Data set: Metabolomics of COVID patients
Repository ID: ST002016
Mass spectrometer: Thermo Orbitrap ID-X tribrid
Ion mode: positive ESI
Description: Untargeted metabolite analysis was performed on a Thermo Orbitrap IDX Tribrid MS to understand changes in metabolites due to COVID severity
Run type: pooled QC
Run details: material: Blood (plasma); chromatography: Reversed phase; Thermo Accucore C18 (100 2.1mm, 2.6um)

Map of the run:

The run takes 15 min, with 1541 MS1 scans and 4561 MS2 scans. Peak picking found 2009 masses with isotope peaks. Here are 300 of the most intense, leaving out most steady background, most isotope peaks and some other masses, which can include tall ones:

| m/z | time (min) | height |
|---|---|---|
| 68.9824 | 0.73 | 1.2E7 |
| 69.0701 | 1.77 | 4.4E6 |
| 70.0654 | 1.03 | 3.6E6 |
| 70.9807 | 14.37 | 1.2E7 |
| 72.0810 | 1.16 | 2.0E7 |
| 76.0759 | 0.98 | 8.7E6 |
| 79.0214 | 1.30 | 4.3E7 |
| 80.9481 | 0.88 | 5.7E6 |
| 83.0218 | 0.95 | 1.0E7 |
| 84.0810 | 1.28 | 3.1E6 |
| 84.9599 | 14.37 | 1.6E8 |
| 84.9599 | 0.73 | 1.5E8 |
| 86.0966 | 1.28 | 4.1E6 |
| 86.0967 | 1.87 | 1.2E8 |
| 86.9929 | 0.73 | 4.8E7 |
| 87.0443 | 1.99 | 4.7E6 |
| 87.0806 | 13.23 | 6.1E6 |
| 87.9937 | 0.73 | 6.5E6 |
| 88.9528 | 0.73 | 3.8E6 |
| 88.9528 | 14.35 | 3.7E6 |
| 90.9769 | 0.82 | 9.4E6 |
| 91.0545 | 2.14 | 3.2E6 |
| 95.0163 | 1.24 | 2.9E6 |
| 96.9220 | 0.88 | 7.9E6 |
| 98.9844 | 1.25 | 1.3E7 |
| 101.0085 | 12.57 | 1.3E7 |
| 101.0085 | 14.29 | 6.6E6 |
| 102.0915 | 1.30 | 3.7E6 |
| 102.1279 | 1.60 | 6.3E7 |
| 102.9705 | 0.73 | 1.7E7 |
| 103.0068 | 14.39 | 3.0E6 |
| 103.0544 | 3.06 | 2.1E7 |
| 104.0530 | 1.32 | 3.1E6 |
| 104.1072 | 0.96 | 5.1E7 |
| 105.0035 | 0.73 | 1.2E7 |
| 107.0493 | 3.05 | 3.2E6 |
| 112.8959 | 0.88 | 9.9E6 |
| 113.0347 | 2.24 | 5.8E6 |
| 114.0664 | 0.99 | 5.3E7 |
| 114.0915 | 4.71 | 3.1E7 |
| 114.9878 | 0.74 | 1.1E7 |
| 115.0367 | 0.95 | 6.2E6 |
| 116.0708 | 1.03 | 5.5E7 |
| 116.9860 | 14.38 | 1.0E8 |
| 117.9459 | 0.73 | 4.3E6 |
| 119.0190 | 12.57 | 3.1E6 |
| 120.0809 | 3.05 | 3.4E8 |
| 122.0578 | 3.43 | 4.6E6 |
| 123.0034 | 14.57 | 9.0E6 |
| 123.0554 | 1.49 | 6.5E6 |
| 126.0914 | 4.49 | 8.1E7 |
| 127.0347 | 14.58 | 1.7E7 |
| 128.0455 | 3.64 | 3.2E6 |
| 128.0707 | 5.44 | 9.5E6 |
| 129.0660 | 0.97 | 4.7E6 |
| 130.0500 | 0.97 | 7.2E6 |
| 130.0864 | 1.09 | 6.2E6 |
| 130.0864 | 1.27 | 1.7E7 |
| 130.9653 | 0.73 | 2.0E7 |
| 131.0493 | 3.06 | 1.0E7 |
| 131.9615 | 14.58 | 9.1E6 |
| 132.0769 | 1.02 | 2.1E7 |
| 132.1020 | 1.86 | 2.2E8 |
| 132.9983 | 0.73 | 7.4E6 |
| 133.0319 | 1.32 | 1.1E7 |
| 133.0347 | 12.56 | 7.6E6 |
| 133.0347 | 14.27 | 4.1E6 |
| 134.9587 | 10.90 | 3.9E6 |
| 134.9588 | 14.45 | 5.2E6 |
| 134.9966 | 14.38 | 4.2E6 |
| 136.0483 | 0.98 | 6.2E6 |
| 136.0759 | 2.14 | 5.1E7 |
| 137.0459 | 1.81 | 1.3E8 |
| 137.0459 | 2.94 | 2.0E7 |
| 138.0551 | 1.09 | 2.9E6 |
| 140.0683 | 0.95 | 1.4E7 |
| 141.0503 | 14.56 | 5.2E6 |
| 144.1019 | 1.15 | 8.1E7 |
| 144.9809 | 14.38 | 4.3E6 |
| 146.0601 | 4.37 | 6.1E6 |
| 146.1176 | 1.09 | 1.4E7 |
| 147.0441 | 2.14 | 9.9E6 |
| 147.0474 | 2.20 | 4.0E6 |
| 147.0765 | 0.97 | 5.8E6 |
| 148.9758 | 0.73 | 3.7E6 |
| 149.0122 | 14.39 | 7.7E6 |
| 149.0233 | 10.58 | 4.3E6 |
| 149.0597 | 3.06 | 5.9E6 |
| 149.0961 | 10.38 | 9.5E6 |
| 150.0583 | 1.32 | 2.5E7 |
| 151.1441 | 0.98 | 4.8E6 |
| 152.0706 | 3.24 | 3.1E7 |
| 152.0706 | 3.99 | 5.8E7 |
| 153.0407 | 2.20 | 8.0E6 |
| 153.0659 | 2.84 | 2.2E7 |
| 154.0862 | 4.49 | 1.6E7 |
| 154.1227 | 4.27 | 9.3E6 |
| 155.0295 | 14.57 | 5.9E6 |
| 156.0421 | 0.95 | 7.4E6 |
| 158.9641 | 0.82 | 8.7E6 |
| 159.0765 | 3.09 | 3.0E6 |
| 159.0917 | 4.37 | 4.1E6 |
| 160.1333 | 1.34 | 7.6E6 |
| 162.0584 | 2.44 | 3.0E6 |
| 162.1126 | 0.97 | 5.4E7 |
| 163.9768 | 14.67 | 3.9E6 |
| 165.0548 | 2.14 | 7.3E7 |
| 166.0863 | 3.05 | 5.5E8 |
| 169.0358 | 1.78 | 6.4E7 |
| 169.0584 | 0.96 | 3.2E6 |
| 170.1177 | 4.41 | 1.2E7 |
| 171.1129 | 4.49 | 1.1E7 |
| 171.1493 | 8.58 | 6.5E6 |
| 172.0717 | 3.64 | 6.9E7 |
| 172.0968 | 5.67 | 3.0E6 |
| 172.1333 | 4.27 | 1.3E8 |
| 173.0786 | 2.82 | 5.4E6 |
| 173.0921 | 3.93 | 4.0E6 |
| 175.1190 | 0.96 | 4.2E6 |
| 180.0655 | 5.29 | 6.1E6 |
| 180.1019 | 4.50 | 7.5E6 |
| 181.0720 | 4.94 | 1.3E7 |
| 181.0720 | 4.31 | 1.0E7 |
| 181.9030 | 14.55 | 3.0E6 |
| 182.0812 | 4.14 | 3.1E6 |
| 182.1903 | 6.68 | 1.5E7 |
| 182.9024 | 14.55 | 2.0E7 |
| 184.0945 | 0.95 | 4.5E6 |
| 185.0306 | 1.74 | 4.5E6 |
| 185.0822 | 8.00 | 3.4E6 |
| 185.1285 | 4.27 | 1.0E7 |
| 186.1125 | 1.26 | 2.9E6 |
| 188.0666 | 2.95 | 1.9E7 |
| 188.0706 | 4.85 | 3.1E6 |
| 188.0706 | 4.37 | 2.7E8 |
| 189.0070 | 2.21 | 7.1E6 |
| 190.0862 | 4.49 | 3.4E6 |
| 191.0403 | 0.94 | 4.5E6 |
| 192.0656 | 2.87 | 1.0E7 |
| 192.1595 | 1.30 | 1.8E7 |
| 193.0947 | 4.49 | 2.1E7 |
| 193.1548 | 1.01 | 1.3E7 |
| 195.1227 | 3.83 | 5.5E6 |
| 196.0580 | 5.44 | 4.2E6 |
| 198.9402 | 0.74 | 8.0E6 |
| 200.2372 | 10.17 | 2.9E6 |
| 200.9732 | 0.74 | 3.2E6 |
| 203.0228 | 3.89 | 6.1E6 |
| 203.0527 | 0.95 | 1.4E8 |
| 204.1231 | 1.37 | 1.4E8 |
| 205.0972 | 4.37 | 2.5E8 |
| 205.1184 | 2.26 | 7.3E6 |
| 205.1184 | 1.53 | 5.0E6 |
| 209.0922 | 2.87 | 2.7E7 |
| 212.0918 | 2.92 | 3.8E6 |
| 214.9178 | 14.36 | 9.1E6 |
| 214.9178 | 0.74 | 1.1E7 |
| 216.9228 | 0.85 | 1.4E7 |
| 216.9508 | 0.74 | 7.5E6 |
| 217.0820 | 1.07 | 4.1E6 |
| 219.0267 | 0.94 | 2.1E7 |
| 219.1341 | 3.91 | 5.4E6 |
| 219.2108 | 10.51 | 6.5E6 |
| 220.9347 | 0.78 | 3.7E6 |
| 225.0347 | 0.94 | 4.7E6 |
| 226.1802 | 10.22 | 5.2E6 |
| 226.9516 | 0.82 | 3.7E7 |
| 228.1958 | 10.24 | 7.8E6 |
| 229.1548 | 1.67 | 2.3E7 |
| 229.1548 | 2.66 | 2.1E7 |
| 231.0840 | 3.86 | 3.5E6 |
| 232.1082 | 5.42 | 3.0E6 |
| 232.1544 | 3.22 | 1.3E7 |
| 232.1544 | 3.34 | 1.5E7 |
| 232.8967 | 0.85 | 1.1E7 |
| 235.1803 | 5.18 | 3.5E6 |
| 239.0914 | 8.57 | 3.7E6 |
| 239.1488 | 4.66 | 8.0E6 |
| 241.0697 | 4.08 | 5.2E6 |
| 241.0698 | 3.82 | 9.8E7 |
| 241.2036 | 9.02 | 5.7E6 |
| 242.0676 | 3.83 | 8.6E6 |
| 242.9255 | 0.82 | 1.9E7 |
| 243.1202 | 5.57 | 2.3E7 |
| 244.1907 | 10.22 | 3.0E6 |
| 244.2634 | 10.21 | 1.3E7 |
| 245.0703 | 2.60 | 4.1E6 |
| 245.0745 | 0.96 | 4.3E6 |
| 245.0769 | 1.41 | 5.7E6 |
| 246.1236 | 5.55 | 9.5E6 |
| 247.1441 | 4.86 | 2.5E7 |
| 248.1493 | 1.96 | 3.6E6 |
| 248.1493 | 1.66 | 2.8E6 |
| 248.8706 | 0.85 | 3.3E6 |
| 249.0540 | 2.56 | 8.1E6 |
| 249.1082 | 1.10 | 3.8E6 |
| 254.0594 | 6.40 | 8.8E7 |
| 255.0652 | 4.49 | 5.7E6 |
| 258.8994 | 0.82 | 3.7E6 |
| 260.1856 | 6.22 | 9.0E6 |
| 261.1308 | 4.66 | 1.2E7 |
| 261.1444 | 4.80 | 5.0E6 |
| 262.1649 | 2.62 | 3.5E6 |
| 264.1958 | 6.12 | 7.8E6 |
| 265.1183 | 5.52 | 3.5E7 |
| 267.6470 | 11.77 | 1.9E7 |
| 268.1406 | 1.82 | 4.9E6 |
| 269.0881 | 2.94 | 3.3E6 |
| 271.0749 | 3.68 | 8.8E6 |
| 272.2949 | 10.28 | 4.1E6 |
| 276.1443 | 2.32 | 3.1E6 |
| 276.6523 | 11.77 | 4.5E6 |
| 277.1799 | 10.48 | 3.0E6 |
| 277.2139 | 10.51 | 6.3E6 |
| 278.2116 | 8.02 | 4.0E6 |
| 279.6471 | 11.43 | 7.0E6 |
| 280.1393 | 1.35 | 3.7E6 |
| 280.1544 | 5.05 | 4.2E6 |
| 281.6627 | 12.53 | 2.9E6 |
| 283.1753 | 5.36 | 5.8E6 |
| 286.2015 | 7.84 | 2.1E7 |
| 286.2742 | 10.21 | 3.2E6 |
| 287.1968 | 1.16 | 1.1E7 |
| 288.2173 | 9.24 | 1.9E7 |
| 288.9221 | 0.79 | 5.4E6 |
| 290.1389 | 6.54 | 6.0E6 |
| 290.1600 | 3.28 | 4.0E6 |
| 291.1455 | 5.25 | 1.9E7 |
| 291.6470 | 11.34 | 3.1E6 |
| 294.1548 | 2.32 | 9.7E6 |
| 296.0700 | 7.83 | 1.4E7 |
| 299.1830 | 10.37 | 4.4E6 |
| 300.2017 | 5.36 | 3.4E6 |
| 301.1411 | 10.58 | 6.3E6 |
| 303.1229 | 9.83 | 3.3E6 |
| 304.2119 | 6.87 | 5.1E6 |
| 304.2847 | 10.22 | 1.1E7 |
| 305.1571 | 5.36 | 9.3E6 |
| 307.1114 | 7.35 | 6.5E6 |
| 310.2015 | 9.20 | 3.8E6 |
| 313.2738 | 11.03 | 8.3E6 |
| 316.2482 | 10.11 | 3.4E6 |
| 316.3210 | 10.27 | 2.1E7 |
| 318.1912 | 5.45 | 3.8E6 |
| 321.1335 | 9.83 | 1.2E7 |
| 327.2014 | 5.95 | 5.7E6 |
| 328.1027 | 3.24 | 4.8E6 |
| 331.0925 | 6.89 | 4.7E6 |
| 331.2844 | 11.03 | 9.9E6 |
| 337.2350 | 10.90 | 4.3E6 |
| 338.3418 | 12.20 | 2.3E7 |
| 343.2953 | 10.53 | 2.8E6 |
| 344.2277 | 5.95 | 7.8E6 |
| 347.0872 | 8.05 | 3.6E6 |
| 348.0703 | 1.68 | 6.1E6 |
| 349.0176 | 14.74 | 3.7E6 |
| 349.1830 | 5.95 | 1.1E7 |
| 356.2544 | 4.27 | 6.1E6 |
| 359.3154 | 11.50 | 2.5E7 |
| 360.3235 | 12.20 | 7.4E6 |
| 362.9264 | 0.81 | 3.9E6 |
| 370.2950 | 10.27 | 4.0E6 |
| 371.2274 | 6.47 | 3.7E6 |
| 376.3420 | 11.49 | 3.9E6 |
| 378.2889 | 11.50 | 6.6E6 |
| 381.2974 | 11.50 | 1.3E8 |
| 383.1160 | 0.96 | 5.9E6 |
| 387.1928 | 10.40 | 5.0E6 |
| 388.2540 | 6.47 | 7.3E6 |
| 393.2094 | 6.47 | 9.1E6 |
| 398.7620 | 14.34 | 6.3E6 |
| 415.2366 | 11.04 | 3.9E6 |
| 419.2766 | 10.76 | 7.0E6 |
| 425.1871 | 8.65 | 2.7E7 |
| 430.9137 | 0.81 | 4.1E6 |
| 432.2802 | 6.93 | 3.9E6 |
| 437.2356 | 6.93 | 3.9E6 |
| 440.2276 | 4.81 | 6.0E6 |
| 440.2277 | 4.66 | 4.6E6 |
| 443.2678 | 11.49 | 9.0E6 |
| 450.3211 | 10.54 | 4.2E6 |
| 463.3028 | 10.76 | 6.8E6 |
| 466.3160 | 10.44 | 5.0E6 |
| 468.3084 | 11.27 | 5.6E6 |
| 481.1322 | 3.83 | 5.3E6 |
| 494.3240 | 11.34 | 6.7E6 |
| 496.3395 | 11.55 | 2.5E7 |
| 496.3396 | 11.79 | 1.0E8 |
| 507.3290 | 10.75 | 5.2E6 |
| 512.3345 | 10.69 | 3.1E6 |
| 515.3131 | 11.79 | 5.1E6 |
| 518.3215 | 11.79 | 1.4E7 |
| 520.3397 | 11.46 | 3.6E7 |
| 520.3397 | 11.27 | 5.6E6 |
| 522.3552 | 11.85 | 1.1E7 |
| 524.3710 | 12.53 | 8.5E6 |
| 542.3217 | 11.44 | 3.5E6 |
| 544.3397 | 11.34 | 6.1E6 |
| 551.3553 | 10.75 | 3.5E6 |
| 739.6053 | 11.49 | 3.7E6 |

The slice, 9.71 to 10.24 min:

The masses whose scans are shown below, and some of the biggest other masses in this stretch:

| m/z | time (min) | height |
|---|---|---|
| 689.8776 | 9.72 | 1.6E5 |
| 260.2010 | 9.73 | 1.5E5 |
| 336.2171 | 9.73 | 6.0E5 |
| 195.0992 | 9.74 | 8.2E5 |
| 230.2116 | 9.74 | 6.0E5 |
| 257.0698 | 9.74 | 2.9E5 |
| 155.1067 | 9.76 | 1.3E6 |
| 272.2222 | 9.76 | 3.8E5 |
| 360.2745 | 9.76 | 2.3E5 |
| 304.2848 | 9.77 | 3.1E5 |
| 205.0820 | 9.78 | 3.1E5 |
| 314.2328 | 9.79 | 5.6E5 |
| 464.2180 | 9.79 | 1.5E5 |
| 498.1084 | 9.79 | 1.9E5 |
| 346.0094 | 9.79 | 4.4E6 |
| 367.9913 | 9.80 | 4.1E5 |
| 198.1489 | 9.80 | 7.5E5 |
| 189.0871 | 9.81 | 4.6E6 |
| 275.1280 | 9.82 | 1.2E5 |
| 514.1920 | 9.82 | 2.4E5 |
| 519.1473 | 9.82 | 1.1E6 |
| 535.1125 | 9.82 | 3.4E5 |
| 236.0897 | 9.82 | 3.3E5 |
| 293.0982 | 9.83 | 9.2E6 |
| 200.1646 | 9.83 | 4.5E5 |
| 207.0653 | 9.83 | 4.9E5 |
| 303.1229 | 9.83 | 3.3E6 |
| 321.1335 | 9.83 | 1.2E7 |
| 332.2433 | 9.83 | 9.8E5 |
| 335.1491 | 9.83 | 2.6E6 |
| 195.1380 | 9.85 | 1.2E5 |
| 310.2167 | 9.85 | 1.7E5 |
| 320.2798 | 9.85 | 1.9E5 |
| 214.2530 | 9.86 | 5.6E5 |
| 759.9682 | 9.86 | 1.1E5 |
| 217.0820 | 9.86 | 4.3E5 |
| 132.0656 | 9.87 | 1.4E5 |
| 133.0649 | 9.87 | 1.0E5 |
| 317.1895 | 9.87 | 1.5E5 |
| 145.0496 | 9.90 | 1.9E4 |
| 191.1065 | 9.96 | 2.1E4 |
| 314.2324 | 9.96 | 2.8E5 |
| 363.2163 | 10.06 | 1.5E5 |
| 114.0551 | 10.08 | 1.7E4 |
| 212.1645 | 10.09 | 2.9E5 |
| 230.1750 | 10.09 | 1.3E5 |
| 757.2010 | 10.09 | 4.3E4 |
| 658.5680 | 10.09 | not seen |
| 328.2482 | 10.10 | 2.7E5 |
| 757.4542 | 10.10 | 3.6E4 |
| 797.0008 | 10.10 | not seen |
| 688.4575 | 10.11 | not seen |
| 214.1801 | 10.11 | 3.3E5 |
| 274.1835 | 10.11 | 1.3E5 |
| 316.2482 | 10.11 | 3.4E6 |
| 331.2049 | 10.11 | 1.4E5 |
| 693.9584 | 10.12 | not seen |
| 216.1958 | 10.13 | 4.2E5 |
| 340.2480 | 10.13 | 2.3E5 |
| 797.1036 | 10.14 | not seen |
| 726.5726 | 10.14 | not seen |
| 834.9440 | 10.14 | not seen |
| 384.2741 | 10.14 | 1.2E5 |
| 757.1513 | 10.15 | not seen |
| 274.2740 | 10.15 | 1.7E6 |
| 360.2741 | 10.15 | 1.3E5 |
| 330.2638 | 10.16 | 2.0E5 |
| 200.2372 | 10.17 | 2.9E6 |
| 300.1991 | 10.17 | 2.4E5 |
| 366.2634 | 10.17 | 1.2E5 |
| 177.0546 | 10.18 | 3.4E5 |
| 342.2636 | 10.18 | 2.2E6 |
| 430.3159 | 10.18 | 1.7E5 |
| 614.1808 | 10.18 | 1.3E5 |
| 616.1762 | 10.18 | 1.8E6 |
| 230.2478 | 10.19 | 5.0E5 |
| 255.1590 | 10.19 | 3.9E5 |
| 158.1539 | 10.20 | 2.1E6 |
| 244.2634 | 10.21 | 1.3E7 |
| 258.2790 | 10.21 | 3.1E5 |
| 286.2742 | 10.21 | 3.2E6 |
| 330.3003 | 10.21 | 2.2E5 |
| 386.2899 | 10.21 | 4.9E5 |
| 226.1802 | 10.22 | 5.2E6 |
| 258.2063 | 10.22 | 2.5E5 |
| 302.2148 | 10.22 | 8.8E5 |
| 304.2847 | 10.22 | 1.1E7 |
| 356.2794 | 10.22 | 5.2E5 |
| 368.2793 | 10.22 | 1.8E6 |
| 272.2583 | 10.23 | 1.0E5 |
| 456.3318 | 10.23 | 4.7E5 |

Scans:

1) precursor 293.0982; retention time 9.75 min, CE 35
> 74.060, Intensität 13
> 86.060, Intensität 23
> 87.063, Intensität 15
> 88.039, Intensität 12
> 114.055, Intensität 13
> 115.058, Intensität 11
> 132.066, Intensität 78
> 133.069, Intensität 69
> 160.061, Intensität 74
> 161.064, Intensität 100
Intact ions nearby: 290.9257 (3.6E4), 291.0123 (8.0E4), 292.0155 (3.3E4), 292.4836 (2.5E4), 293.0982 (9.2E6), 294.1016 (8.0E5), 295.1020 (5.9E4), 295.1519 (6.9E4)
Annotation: Likely EDTA, O=C(O)CN(CCN(CC(=O)O)CC(=O)O)CC(=O)O (C10H16N2O8, [M+H]+). Likely class: Carboxylic acids and derivatives.
Fragment ions:
- m/z 74.060 C3H8NO+
- m/z 86.060 C4H8NO+
- m/z 88.039 C3H6NO2+
- m/z 114.055 C5H8NO2+
- m/z 132.066 C5H10NO3+
- m/z 160.061 C6H10NO4+ (piece *CCN(CC(=O)O)CC(=O)O)
Ranked candidates for C10H16N2O8 [M+H]+:
- EDTA, O=C(O)CN(CCN(CC(=O)O)CC(=O)O)CC(=O)O 90%
- other 10%

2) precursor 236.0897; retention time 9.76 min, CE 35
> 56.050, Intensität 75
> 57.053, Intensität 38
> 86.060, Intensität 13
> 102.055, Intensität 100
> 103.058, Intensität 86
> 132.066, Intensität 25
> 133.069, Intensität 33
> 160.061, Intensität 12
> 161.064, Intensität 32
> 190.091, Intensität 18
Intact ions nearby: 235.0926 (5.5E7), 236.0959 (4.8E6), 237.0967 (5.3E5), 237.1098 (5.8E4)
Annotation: By mass alone: 160.061 C6H10NO4+, 132.066 C5H10NO3+, 102.055 C4H8NO2+, 86.060 C4H8NO+, 56.050 C3H6N+. The spectrum may be mixed.

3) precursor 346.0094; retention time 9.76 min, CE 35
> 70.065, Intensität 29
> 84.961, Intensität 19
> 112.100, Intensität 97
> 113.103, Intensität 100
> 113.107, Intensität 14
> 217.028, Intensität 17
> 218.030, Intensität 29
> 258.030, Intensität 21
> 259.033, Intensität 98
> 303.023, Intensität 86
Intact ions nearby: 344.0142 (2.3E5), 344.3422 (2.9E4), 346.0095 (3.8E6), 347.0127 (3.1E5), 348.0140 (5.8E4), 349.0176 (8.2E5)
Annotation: Likely iron adduct ion: FeC10H14N2O8+. This scan alone may not settle the call.

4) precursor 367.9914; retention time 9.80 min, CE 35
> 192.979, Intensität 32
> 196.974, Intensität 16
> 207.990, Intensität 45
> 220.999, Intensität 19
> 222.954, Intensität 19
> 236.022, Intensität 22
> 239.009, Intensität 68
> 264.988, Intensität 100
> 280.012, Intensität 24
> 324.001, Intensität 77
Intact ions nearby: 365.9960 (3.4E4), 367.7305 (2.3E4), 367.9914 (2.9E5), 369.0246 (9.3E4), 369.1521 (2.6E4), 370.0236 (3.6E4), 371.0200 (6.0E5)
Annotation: Likely iron adduct ion: FeC9H14NO11+.

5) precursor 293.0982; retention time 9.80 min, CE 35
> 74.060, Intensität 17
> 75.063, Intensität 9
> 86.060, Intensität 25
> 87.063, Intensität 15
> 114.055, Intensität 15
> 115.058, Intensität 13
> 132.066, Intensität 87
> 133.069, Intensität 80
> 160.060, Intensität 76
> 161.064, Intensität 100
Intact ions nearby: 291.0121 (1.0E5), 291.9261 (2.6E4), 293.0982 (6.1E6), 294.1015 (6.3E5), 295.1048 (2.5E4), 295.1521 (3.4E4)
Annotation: Likely EDTA, O=C(O)CN(CCN(CC(=O)O)CC(=O)O)CC(=O)O (C10H16N2O8, [M+H]+). Likely class: Carboxylic acids and derivatives.
Fragment ions:
- m/z 74.060 C3H8NO+
- m/z 86.060 C4H8NO+
- m/z 114.055 C5H8NO2+
- m/z 132.066 C5H10NO3+
- m/z 160.060 C6H10NO4+ (piece *CCN(CC(=O)O)CC(=O)O)
Ranked candidates for C10H16N2O8 [M+H]+:
- EDTA, O=C(O)CN(CCN(CC(=O)O)CC(=O)O)CC(=O)O 90%
- other 10%

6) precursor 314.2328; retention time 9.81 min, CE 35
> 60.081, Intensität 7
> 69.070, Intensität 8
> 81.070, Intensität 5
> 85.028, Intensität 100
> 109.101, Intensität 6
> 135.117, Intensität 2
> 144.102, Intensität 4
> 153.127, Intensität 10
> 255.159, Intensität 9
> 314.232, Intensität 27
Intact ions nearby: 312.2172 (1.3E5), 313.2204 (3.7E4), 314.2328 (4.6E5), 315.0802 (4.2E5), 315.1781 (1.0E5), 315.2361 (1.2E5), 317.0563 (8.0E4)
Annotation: Fragments are those of a acylcarnitine. Mass fits CAR 10:1, C17H31NO4, as [M+H]+. The chain is known only by its carbons and double bonds.
Fragment ions:
- m/z 60.081 C3H10N+
- m/z 69.070 C5H9+
- m/z 81.070 C6H9+
- m/z 85.028 C4H5O2+
- m/z 109.101 C8H13+
- m/z 153.127 C10H17O+
- m/z 255.159 C14H23O4+
- m/z 314.232 C17H32NO4+ (precursor)

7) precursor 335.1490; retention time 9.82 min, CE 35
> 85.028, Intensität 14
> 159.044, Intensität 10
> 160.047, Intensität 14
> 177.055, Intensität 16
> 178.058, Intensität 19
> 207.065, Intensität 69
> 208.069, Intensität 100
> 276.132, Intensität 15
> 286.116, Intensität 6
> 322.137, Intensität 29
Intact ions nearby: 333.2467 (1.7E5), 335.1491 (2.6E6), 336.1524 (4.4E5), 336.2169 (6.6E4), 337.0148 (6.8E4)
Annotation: Ion formula C18H23O6+; adduct and structure open. This scan alone may not settle the call. Some main peaks are unassigned, so the spectrum may be mixed.

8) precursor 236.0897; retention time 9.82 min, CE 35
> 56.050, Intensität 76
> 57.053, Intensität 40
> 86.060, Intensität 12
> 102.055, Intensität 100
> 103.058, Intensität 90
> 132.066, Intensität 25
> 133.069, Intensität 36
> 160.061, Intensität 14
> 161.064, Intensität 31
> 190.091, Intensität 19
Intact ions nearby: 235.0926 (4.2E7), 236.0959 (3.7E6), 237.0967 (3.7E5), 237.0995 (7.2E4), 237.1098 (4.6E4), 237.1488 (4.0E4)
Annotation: By mass alone: 160.061 C6H10NO4+, 132.066 C5H10NO3+, 102.055 C4H8NO2+, 86.060 C4H8NO+, 56.050 C3H6N+. The spectrum may be mixed.

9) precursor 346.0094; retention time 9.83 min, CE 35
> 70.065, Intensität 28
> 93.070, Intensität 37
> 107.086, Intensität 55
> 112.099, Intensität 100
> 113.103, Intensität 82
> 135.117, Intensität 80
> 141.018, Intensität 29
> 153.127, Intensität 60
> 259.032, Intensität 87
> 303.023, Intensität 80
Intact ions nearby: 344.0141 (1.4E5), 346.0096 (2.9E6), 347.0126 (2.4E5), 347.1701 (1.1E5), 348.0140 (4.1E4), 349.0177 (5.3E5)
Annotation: Likely iron adduct ion: FeC10H14N2O8+. This scan alone may not settle the call.

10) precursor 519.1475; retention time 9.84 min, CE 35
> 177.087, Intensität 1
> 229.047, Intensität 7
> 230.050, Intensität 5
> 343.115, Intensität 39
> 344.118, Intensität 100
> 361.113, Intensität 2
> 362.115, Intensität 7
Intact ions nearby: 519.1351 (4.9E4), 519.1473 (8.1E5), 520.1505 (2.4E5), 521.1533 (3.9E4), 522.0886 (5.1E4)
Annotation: Ion formula C23H28NaO12+; adduct and structure open. Some main peaks are unassigned, so the spectrum may be mixed.

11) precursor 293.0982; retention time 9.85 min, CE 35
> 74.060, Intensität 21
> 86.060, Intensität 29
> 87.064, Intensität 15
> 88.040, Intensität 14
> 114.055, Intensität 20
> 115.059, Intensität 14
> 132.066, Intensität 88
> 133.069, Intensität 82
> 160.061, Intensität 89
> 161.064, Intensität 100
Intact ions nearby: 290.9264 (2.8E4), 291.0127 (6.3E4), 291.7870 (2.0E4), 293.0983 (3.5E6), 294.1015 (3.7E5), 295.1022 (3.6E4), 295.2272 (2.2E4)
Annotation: Likely EDTA, O=C(O)CN(CCN(CC(=O)O)CC(=O)O)CC(=O)O (C10H16N2O8, [M+H]+). Likely class: Carboxylic acids and derivatives.
Fragment ions:
- m/z 74.060 C3H8NO+
- m/z 86.060 C4H8NO+
- m/z 88.040 C3H6NO2+
- m/z 114.055 C5H8NO2+
- m/z 132.066 C5H10NO3+
- m/z 160.061 C6H10NO4+ (piece *CCN(CC(=O)O)CC(=O)O)
Ranked candidates for C10H16N2O8 [M+H]+:
- EDTA, O=C(O)CN(CCN(CC(=O)O)CC(=O)O)CC(=O)O 90%
- other 10%

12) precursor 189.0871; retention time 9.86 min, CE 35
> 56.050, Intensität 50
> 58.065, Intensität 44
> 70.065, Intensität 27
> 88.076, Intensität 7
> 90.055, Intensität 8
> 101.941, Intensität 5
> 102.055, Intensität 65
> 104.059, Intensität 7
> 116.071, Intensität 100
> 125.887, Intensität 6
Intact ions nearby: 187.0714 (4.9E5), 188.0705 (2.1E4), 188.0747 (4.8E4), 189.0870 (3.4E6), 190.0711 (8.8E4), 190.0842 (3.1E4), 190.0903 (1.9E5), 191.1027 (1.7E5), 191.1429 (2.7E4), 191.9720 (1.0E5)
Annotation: Ion formula C7H13N2O4+; adduct and structure open. Likely class: Carboxylic acids and derivatives.
Fragment ions:
- m/z 56.050 C3H6N+
- m/z 58.065 C3H8N+
- m/z 70.065 C4H8N+
- m/z 88.076 C4H10NO+
- m/z 90.055 C3H8NO2+
- m/z 102.055 C4H8NO2+
- m/z 116.071 C5H10NO2+

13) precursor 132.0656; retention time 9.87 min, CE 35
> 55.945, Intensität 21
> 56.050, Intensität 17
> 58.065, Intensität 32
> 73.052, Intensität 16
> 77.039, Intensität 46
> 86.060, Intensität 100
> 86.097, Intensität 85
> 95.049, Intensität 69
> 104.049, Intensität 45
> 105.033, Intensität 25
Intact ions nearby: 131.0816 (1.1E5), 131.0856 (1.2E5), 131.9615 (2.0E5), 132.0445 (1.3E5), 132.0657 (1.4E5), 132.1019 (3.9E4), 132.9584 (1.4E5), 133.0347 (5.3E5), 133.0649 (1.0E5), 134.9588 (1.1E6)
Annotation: Ion formula C5H10NO3+; adduct and structure open. May be an in-source fragment. The spectrum may be mixed.

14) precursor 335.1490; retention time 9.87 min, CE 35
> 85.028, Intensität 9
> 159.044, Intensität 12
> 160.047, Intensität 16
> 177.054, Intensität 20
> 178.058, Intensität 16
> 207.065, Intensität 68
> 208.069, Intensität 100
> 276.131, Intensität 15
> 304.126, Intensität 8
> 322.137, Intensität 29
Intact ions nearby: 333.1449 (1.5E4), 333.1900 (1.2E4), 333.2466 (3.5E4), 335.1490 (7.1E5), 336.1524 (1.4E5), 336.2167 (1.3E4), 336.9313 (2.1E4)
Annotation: Ion formula C18H23O6+; adduct and structure open. This scan alone may not settle the call. Some main peaks are unassigned, so the spectrum may be mixed.

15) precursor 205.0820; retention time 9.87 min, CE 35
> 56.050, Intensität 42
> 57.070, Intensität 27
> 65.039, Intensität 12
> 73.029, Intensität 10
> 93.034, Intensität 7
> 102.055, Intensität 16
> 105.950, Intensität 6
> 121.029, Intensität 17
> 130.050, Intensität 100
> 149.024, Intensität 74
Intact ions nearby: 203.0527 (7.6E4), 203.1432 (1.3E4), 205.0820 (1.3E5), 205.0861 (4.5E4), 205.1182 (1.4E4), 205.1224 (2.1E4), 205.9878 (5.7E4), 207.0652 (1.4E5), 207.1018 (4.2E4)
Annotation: Ion C7H13N2O5+, likely [M+H]+ of C7H12N2O5; structure open. Likely class: Carboxylic acids and derivatives.
Fragment ions:
- m/z 56.050 C3H6N+
- m/z 57.070 C4H9+
- m/z 65.039 C5H5+
- m/z 73.029 C3H5O2+
- m/z 93.034 C6H5O+
- m/z 102.055 C4H8NO2+
- m/z 130.050 C5H8NO3+
Ranked candidates for C7H12N2O5 [M+H]+:
- O=CN(CCNCC(=O)O)CC(=O)O (in silico) 18%
- glycyl-glutamate, NCC(=O)NC(CCC(=O)O)C(=O)O 4%
- other 78%

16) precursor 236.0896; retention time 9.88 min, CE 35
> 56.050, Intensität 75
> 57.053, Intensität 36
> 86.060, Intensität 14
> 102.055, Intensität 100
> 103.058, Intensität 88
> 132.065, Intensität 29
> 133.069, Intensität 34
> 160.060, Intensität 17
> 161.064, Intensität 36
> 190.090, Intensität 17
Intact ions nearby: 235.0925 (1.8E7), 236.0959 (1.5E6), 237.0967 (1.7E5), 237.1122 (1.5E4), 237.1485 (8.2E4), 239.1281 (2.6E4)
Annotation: By mass alone: 160.060 C6H10NO4+, 132.065 C5H10NO3+, 102.055 C4H8NO2+, 86.060 C4H8NO+, 56.050 C3H6N+. The spectrum may be mixed.

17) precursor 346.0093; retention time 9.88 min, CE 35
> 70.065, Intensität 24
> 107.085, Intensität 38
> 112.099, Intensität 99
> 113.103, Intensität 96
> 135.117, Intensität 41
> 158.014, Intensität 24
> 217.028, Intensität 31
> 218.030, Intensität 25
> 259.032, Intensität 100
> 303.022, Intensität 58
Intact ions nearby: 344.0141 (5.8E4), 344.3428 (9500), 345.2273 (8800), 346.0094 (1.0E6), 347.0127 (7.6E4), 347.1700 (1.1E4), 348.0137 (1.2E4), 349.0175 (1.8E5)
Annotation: Likely iron adduct ion: FeC10H14N2O8+. This scan alone may not settle the call.

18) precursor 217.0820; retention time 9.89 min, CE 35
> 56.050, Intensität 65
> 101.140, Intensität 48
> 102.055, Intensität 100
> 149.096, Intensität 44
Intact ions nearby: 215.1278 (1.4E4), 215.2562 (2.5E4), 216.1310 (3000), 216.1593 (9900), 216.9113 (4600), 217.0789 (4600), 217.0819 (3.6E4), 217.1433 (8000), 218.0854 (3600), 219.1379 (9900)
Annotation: Best ion formula, uncertain: C8H13N2O5+. Likely class: Carboxylic acids and derivatives.
Fragment ions:
- m/z 56.050 C3H6N+
- m/z 102.055 C4H8NO2+

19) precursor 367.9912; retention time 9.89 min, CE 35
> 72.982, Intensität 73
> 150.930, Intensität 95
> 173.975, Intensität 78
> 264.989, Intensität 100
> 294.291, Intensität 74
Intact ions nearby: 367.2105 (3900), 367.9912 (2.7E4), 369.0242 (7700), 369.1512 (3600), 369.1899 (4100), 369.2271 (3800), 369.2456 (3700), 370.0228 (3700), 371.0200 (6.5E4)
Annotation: Likely iron adduct ion: FeC9H14NO11+. This scan alone may not settle the call.

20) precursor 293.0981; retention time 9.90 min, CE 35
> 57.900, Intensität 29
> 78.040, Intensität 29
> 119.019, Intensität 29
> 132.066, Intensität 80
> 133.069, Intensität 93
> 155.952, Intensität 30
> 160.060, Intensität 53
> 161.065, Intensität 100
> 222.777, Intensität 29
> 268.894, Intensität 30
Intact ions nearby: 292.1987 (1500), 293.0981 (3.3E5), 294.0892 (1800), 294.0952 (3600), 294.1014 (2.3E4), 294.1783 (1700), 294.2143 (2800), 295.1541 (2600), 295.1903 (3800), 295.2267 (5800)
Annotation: Ion formula C10H17N2O8+; adduct and structure open.

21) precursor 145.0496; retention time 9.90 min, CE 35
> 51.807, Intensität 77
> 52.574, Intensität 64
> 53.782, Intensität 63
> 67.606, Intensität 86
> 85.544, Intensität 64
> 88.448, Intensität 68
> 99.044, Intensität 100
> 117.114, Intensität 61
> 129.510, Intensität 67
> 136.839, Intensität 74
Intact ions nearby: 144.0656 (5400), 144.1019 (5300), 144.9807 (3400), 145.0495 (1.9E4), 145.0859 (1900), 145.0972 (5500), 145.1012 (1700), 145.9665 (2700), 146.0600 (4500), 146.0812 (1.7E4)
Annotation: Ion formula C6H9O4+; adduct and structure open. Some main peaks are unassigned, so the spectrum may be mixed.

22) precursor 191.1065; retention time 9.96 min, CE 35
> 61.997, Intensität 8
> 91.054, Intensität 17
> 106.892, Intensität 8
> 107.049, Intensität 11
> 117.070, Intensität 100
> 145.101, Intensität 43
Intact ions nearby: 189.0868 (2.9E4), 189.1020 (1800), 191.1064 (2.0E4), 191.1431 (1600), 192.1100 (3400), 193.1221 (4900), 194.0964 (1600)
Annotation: Ion formula C12H15O2+; adduct and structure open.
Fragment ions:
- m/z 91.054 C7H7+
- m/z 107.049 C7H7O+
- m/z 117.070 C9H9+
- m/z 145.101 C11H13+

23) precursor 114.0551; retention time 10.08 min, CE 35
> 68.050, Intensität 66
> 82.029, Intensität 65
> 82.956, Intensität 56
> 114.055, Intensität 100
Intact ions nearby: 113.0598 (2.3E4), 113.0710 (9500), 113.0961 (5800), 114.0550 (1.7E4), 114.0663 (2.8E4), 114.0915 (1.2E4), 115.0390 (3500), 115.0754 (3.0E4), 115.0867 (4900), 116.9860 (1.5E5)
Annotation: Ion C5H8NO2+, likely [M+H]+ of C5H7NO2; structure open. The spectrum may be mixed.
Fragment ions:
- m/z 68.050 C4H6N+
- m/z 82.029 C4H4NO+
- m/z 114.055 C5H8NO2+ (precursor)
Ranked candidates for C5H7NO2 [M+H]+:
- 4-methylideneazetidine-2-carboxylic acid, C=C1CC(C(=O)O)N1 12%
- 2,5-Dihydro-1H-pyrrole-2-carboxylic acid, O=C(O)C1C=CCN1 5%
- 1-Pyrroline-5-carboxylic acid, O=C(O)C1CCC=N1 4%
- other 79%

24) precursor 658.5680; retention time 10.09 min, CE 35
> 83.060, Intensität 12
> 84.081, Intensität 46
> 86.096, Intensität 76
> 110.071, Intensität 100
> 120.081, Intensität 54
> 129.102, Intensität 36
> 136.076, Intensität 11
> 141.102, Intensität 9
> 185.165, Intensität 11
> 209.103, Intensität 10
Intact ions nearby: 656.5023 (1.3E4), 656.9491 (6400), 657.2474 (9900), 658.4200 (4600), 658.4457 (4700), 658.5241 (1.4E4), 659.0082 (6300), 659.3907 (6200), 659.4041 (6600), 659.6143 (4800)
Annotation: By mass alone: 141.102 C7H13N2O+, 136.076 C8H10NO+, 129.102 C6H13N2O+, 120.081 C8H10N+, 110.071 C5H8N3+, 86.096 C5H12N+, 84.081 C5H10N+, 83.060 C4H7N2+. Often a marker: 120.081 (phenylalanine immonium), 110.071 (histidine immonium), 86.096 (leucine or isoleucine immonium); isomers are possible.

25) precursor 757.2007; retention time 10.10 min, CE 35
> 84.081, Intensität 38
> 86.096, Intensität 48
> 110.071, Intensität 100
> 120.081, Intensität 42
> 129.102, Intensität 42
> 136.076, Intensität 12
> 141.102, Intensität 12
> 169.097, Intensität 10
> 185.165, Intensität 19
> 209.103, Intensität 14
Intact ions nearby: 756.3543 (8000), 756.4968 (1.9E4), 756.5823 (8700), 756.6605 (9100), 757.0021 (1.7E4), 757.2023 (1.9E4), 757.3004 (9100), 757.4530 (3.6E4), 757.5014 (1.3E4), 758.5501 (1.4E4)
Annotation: By mass alone: 169.097 C8H13N2O2+, 141.102 C7H13N2O+, 136.076 C8H10NO+, 129.102 C6H13N2O+, 120.081 C8H10N+, 110.071 C5H8N3+, 86.096 C5H12N+, 84.081 C5H10N+. Often a marker: 120.081 (phenylalanine immonium), 110.071 (histidine immonium), 86.096 (leucine or isoleucine immonium); isomers are possible. The spectrum may be mixed.

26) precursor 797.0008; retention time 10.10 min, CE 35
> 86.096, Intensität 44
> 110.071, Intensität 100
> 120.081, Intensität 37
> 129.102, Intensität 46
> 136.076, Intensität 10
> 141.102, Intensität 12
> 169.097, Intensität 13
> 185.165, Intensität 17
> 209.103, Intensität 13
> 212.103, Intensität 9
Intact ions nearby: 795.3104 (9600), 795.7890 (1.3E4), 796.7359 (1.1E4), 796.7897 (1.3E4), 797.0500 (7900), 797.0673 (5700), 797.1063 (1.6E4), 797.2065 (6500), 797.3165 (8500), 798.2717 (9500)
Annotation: By mass alone: 169.097 C8H13N2O2+, 141.102 C7H13N2O+, 136.076 C8H10NO+, 129.102 C6H13N2O+, 120.081 C8H10N+, 110.071 C5H8N3+, 86.096 C5H12N+. Often a marker: 120.081 (phenylalanine immonium), 110.071 (histidine immonium), 86.096 (leucine or isoleucine immonium); isomers are possible.

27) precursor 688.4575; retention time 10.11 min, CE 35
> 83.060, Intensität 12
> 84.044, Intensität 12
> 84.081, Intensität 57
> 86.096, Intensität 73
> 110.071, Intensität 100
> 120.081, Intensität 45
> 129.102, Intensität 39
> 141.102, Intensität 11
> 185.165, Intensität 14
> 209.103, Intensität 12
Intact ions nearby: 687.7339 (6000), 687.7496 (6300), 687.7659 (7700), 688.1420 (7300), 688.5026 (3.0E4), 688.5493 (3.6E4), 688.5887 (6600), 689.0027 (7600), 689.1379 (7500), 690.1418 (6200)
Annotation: By mass alone: 141.102 C7H13N2O+, 129.102 C6H13N2O+, 120.081 C8H10N+, 110.071 C5H8N3+, 86.096 C5H12N+, 84.081 C5H10N+, 84.044 C4H6NO+, 83.060 C4H7N2+. Often a marker: 120.081 (phenylalanine immonium), 110.071 (histidine immonium), 86.096 (leucine or isoleucine immonium); isomers are possible. Formula candidates: C35H66N3O8S+ 0.12.

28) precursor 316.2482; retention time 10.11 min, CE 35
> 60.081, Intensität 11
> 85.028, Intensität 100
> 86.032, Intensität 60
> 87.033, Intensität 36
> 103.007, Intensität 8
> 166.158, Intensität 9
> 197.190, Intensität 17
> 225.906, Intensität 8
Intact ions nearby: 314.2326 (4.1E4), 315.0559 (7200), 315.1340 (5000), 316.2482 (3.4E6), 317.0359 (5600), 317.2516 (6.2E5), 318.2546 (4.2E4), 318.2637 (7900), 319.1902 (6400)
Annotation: Ion formula C17H34NO4+; adduct and structure open. Likely class: Fatty Acyls.
Fragment ions:
- m/z 60.081 C3H10N+
- m/z 85.028 C4H5O2+
- m/z 197.190 C13H25O+

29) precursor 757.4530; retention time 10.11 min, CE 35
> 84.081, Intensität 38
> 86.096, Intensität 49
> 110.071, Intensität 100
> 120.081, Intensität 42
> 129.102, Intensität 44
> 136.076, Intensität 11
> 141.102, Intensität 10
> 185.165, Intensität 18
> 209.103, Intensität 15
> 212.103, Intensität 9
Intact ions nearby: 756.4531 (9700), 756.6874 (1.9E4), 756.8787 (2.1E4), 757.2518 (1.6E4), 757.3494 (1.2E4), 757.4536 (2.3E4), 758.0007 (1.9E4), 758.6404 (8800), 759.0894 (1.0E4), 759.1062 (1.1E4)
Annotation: By mass alone: 141.102 C7H13N2O+, 136.076 C8H10NO+, 129.102 C6H13N2O+, 120.081 C8H10N+, 110.071 C5H8N3+, 86.096 C5H12N+, 84.081 C5H10N+. Often a marker: 120.081 (phenylalanine immonium), 110.071 (histidine immonium), 86.096 (leucine or isoleucine immonium); isomers are possible. The spectrum may be mixed.

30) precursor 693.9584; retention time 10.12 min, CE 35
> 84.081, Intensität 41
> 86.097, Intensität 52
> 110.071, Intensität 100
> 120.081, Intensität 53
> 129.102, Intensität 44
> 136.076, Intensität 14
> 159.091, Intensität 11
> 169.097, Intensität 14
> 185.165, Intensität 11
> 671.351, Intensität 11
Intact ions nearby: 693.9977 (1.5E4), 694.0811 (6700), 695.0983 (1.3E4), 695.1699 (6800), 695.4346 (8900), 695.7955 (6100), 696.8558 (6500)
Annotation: By mass alone: 169.097 C8H13N2O2+, 136.076 C8H10NO+, 129.102 C6H13N2O+, 120.081 C8H10N+, 110.071 C5H8N3+, 86.097 C5H12N+, 84.081 C5H10N+. Often a marker: 120.081 (phenylalanine immonium), 110.071 (histidine immonium), 86.097 (leucine or isoleucine immonium); isomers are possible.

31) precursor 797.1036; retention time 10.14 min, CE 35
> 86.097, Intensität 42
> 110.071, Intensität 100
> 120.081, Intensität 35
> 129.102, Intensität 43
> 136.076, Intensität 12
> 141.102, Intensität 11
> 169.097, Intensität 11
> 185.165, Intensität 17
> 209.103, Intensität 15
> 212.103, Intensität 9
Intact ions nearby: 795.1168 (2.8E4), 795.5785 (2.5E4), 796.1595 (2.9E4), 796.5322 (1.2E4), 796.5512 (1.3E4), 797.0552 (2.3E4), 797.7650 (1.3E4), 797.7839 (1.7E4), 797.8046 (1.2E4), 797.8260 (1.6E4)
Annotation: By mass alone: 169.097 C8H13N2O2+, 141.102 C7H13N2O+, 136.076 C8H10NO+, 129.102 C6H13N2O+, 120.081 C8H10N+, 110.071 C5H8N3+, 86.097 C5H12N+. Often a marker: 120.081 (phenylalanine immonium), 110.071 (histidine immonium), 86.097 (leucine or isoleucine immonium); isomers are possible.

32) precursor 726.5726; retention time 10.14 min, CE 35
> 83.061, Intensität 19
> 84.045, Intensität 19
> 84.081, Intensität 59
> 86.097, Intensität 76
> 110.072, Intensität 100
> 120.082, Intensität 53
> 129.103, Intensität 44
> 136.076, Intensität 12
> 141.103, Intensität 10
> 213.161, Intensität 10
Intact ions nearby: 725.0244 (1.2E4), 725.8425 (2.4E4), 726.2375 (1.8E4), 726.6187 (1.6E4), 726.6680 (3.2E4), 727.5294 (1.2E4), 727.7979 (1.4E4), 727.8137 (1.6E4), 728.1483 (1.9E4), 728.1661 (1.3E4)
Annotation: By mass alone: 141.103 C7H13N2O+.

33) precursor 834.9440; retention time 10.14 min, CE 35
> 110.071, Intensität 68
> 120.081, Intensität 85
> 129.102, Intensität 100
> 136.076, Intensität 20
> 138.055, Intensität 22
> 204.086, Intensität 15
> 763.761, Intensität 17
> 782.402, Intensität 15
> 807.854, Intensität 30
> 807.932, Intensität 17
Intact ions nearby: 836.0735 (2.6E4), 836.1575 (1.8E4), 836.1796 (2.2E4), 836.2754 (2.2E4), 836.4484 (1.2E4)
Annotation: Precursor loses HCN to 807.932. By mass alone: 138.055 C7H8NO2+, 136.076 C8H10NO+, 129.102 C6H13N2O+, 120.081 C8H10N+, 110.071 C5H8N3+. Often a marker: 136.076 (tyrosine immonium), 120.081 (phenylalanine immonium), 110.071 (histidine immonium); isomers are possible.

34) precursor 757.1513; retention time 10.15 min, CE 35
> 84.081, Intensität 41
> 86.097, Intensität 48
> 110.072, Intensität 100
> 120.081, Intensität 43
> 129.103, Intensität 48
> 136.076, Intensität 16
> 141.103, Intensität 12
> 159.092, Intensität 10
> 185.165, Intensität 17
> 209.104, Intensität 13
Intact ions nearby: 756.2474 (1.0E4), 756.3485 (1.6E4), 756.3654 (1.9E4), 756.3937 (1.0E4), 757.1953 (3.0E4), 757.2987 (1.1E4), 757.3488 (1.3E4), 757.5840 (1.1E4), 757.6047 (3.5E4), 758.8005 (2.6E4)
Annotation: Formula only (level 4): C23H31F3N4O21, [M+H]+.
Fragment ions:
- m/z 84.081 C5H10N+
- m/z 86.097 C5H12N+
- m/z 129.103 C6H13N2O+
- m/z 141.103 C7H13N2O+
- m/z 185.165 C10H21N2O+

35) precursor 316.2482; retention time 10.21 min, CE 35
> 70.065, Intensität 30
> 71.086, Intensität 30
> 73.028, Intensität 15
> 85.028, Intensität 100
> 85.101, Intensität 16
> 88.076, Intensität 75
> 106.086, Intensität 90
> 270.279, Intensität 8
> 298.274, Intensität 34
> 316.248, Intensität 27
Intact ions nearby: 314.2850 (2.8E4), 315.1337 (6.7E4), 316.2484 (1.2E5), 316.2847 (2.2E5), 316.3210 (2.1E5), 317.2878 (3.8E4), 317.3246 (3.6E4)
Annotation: Ion formula C17H34NO4+; adduct and structure open.
Fragment ions:
- m/z 70.065 C4H8N+
- m/z 71.086 C5H11+
- m/z 73.028 C3H5O2+
- m/z 85.028 C4H5O2+
- m/z 85.101 C6H13+
- m/z 88.076 C4H10NO+
- m/z 106.086 C4H12NO2+
- m/z 316.248 C17H34NO4+ (precursor)

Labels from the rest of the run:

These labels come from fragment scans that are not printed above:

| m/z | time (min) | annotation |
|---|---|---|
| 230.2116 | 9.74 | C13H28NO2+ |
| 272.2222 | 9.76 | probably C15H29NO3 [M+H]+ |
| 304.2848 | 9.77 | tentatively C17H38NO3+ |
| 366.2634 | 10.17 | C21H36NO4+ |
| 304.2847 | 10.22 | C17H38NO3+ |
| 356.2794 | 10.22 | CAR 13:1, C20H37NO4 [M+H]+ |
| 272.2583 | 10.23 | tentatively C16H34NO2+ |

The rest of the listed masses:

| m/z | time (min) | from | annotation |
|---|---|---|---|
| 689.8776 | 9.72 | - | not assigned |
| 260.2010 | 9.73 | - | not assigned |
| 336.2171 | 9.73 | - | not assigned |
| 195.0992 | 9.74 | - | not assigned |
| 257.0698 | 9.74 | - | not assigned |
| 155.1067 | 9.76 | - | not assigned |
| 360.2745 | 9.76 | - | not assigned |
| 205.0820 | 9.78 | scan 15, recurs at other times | probably C7H12N2O5 [M+H]+ (perhaps background, or a peak's tail) |
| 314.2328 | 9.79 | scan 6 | CAR 10:1, C17H31NO4 [M+H]+ |
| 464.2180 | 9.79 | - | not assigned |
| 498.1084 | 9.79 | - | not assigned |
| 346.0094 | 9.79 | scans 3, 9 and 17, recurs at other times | probably an iron adduct ion (perhaps background, or a peak's tail) |
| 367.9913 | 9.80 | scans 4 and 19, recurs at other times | probably an iron adduct ion (perhaps background, or a peak's tail) |
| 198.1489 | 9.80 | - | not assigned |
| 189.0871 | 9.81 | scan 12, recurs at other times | C7H13N2O4+ (perhaps background, or a peak's tail) |
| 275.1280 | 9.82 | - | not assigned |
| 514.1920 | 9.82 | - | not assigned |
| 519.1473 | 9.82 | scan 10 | probably C23H28NaO12+ (the spectrum may be mixed) |
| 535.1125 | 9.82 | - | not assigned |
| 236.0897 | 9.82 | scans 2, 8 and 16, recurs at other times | not assigned (perhaps background, or a peak's tail) |
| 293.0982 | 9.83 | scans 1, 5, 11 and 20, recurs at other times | likely EDTA, C10H16N2O8 [M+H]+, usually a lab contaminant (perhaps background, or a peak's tail) |
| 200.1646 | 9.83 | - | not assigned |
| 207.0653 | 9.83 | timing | probably an in-source fragment of the molecule that gives 335.1491 (C18H23O6+) |
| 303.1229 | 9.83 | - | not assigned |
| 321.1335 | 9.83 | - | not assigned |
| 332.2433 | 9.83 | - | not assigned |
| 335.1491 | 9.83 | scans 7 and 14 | probably C18H23O6+ (the spectrum may be mixed) |
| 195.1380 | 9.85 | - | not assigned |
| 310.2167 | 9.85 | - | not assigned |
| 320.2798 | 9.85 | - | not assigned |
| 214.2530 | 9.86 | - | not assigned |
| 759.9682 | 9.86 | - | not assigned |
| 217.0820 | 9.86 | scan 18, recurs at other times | tentatively C8H13N2O5+ (perhaps background, or a peak's tail) |
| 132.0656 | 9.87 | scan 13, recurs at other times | probably C5H10NO3+ (the spectrum may be mixed) (perhaps background, or a peak's tail) |
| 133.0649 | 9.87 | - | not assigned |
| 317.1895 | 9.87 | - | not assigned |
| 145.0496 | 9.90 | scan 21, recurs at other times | probably C6H9O4+ (the spectrum may be mixed) (perhaps background, or a peak's tail) |
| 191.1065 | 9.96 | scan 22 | C12H15O2+ |
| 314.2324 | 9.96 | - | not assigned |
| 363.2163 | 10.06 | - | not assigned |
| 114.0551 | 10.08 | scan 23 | probably C5H7NO2 [M+H]+ (the spectrum may be mixed) |
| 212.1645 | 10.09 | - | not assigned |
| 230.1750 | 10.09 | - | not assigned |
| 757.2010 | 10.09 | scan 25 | not assigned |
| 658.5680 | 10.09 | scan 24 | not assigned |
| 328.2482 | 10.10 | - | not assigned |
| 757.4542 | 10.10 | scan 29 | not assigned |
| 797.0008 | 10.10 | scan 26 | not assigned |
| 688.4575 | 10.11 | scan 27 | not assigned |
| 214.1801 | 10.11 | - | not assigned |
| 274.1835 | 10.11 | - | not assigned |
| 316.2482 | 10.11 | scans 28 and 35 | C17H34NO4+ |
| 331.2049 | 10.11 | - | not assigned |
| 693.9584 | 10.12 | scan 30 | not assigned |
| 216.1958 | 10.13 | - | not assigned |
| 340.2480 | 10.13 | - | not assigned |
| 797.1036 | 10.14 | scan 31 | not assigned |
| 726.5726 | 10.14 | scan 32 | not assigned |
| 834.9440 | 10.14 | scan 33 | not assigned |
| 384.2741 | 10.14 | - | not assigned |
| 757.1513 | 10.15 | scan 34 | probably C23H31F3N4O21 [M+H]+ (not in the survey scan, so doubtful) |
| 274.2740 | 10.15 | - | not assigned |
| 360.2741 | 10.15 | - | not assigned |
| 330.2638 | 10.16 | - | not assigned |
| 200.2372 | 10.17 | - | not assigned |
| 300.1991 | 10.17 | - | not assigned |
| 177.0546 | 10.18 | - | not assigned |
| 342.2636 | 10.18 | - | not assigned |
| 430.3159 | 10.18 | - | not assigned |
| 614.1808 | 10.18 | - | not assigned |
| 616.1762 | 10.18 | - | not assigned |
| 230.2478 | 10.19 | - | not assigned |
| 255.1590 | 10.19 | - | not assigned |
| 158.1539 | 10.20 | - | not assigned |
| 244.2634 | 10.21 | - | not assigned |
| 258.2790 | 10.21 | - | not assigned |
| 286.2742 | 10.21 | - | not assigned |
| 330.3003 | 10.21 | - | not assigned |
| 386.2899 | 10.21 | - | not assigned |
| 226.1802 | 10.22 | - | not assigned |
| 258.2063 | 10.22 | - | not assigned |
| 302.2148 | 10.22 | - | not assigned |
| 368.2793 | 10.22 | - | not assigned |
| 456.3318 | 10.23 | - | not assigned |